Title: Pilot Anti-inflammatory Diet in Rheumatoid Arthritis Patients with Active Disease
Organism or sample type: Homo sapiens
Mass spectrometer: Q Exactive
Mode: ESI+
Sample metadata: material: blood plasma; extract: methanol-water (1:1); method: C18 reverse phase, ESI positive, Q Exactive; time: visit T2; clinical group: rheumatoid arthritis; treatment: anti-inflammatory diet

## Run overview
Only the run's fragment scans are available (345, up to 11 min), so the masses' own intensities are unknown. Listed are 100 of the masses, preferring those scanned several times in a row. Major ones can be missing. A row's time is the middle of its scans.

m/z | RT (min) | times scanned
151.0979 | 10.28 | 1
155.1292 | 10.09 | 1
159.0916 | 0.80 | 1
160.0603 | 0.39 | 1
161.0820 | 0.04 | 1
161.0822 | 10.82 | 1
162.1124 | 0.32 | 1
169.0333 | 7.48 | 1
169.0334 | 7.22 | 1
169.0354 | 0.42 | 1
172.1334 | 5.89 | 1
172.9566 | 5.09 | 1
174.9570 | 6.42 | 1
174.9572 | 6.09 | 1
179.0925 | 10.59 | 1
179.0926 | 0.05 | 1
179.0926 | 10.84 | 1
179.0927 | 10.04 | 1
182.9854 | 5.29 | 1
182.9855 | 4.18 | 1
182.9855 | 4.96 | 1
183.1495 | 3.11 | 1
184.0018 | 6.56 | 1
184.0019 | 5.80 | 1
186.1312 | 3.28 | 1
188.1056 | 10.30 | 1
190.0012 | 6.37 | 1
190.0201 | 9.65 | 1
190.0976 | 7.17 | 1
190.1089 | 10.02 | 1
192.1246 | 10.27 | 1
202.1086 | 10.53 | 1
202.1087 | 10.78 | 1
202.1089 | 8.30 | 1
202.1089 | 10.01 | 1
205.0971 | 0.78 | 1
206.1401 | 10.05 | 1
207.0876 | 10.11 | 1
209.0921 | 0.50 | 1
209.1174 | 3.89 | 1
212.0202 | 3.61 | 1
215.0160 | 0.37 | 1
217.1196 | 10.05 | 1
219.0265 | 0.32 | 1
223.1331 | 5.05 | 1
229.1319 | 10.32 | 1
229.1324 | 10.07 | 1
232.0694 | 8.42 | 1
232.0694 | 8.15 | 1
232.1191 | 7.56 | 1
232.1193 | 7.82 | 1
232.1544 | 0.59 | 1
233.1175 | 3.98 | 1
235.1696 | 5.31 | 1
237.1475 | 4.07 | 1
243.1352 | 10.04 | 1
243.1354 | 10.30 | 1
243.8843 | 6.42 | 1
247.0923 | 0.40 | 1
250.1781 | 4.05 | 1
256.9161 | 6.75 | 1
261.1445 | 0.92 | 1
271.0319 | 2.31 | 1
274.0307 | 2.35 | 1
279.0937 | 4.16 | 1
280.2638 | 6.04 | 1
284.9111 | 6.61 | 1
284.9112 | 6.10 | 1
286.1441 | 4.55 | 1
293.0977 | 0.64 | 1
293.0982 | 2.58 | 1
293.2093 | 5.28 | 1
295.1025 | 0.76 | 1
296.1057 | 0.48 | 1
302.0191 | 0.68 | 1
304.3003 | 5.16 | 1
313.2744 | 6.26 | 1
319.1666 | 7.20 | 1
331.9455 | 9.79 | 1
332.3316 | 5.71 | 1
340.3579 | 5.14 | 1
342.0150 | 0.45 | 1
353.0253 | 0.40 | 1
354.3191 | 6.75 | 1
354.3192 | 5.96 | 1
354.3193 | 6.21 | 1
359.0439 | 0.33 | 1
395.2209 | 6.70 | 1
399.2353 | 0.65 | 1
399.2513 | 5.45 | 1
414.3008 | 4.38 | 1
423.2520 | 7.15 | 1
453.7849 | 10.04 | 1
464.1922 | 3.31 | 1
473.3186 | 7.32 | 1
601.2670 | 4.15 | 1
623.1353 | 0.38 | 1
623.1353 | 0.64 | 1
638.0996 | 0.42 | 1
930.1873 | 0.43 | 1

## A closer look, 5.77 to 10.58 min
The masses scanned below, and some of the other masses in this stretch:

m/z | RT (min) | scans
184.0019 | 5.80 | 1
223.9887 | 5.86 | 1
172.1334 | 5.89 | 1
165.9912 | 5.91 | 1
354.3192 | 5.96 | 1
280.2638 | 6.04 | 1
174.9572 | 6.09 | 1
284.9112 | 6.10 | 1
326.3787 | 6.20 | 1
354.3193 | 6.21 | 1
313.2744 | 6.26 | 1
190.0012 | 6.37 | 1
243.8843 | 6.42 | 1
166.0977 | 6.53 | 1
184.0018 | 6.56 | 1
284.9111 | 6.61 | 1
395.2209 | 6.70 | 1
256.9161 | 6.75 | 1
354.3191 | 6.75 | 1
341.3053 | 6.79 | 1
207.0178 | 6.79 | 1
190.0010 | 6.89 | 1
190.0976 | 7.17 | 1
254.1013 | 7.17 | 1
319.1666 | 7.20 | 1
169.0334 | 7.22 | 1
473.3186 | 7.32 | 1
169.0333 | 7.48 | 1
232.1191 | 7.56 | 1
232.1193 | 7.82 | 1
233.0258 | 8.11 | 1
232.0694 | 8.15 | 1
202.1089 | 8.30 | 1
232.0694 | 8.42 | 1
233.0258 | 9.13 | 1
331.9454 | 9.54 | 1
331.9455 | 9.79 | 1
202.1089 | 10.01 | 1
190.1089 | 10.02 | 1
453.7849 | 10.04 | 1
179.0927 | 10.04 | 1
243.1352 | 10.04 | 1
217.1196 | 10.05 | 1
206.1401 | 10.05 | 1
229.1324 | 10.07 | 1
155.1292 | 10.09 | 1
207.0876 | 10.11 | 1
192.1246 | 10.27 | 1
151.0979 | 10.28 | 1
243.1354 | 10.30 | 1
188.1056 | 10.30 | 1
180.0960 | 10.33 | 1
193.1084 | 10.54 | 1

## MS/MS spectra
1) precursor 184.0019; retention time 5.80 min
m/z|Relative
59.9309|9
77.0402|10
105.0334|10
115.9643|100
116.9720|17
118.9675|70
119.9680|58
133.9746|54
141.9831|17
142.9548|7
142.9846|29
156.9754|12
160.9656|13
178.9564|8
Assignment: Reads as inorganic or metal-containing ion. (p = 0.80)

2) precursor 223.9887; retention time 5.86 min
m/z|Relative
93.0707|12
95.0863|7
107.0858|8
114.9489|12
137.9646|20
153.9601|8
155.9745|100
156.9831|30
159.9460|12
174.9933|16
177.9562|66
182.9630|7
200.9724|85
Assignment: Reads as inorganic or metal-containing ion. (p = 0.80)

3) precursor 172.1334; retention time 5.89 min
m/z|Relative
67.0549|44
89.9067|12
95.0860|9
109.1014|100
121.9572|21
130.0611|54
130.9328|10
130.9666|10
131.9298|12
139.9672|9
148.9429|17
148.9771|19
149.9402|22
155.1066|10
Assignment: Ion C9H18NO2+, likely [M+NH4]+ of C9H14O2; structure open. Much of the strong signal is not assigned to this ion.

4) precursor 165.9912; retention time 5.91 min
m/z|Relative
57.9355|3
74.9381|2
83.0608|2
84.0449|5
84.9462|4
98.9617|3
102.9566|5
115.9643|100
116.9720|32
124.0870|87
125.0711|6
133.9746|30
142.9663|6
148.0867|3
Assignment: No annotation.

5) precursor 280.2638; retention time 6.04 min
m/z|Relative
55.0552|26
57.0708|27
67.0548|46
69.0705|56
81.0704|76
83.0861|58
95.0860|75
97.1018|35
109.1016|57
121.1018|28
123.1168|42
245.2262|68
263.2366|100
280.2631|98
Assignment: A weak lead: FA 18:2 amide, C18H33NO, [M+H]+. (p = 0.66)

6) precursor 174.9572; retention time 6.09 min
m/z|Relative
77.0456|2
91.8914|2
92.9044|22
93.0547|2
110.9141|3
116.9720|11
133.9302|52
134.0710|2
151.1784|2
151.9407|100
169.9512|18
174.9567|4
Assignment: Reads as inorganic or metal-containing ion. (p = 0.80)

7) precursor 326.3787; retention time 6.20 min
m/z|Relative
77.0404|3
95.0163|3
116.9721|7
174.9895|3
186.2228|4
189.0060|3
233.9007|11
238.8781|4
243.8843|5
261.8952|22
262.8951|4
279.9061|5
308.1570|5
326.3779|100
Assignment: Best ion formula, uncertain: C22H48N+.

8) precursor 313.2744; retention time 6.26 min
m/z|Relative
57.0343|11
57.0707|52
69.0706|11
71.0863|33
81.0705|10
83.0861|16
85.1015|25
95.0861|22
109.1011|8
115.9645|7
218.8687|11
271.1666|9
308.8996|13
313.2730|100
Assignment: Probably MG 16:0, C19H38O4, as [M+H-H2O]+. (p = 0.81)

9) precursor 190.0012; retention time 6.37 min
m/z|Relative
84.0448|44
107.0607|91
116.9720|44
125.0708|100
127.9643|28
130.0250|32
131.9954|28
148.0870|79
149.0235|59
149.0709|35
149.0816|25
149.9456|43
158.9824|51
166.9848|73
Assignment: Unknown.

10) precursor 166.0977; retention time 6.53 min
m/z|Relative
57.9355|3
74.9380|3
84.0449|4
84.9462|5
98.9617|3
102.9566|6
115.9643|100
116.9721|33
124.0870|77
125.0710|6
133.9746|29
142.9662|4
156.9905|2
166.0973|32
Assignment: Composition C8H12N3O+; not identified further. A better scan would help confirm this. Much of the strong signal is not assigned to this ion.

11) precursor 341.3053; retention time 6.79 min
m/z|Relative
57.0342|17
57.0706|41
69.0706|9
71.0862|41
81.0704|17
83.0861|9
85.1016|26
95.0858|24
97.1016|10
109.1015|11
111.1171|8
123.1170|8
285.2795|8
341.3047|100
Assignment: Probably MG 18:0, C21H42O4, as [M+H-H2O]+. (p = 0.79)

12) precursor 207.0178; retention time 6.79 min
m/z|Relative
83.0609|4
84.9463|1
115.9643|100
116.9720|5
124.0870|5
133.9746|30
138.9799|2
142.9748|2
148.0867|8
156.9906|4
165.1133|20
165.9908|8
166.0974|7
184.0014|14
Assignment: Unassigned.

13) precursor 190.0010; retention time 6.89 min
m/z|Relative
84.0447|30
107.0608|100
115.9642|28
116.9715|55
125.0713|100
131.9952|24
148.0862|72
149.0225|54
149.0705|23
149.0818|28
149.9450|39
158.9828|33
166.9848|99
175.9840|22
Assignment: No confident match or formula.

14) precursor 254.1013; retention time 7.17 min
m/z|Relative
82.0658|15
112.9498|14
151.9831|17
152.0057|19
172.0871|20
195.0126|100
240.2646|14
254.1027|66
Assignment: Small ions: 172.0871 C10H10N3+, 82.0658 C5H8N+.

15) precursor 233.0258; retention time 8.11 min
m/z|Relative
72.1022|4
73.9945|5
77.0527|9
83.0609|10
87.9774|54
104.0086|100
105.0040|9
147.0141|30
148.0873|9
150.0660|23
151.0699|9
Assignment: Not annotated.

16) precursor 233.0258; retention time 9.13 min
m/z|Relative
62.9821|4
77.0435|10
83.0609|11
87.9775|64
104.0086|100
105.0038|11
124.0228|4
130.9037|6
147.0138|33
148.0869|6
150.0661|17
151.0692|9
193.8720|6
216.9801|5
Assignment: Unassigned.

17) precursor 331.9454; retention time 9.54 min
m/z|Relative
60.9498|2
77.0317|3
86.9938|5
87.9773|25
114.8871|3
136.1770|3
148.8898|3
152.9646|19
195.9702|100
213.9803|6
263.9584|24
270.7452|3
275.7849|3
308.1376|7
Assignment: Reads as inorganic or metal-containing ion. (p = 0.80)

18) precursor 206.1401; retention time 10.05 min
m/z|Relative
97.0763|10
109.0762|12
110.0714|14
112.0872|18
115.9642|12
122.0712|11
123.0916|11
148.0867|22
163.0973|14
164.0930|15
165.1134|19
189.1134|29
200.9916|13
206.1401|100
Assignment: Composition C10H16N5+; not identified further. A better scan would help confirm this. (p = 0.97)

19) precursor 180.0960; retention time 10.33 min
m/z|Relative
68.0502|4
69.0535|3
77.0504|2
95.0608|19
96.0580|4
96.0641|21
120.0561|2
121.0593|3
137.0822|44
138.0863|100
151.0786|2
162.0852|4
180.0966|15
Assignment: Composition C8H11N4O+; not identified further. What was isolated is the M+1 isotope of that ion.

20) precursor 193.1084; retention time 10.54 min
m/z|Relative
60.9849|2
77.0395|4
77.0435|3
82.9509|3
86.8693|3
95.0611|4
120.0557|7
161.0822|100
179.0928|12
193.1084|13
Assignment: Ion C9H13N4O+, likely [M+H]+ of C9H12N4O; structure open. (p = 0.90)

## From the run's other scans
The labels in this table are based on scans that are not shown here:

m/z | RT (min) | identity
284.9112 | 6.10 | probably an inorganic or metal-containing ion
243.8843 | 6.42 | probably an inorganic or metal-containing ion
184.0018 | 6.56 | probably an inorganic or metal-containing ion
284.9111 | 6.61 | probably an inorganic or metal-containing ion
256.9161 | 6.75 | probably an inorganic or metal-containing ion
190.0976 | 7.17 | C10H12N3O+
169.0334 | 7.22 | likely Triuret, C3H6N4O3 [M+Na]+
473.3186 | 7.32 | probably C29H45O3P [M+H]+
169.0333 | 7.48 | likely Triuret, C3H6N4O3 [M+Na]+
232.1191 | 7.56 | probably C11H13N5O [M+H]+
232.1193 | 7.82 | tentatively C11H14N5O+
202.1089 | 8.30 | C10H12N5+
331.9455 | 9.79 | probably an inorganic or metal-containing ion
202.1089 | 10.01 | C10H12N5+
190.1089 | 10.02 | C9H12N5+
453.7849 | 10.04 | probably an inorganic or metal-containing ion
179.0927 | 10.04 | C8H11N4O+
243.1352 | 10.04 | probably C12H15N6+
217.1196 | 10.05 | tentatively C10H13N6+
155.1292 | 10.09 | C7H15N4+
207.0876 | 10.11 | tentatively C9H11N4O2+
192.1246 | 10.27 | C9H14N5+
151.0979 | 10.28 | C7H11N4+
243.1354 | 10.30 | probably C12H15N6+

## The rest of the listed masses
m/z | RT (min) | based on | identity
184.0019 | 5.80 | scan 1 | probably an inorganic or metal-containing ion
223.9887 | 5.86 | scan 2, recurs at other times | probably an inorganic or metal-containing ion (perhaps background, or a peak's tail)
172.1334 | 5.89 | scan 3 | probably C9H14O2 [M+NH4]+ (the spectrum may be mixed)
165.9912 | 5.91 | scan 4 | unlabelled
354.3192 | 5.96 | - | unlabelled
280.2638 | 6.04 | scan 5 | tentatively FA 18:2 amide, C18H33NO [M+H]+
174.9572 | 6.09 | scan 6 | probably an inorganic or metal-containing ion
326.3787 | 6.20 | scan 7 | tentatively C22H48N+
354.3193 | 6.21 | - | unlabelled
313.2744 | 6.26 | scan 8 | likely MG 16:0, C19H38O4 [M+H-H2O]+
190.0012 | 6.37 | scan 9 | unlabelled
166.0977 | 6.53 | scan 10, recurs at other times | probably C8H12N3O+ (the spectrum may be mixed) (perhaps background, or a peak's tail)
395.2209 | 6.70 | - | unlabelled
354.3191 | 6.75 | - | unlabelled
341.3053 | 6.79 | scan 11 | likely MG 18:0, C21H42O4 [M+H-H2O]+
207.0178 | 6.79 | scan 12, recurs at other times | unlabelled (perhaps background, or a peak's tail)
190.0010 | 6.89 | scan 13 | unlabelled
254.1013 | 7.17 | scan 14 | unlabelled
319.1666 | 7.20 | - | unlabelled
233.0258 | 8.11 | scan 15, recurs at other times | unlabelled (perhaps background, or a peak's tail)
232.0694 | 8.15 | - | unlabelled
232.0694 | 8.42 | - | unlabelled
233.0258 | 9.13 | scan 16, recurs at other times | unlabelled (perhaps background, or a peak's tail)
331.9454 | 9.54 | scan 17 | probably an inorganic or metal-containing ion
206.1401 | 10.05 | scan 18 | probably C10H16N5+
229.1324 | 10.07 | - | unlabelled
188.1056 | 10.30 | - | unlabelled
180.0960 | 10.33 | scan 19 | perhaps an isotope peak of C8H11N4O+
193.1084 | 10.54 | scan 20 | probably C9H12N4O [M+H]+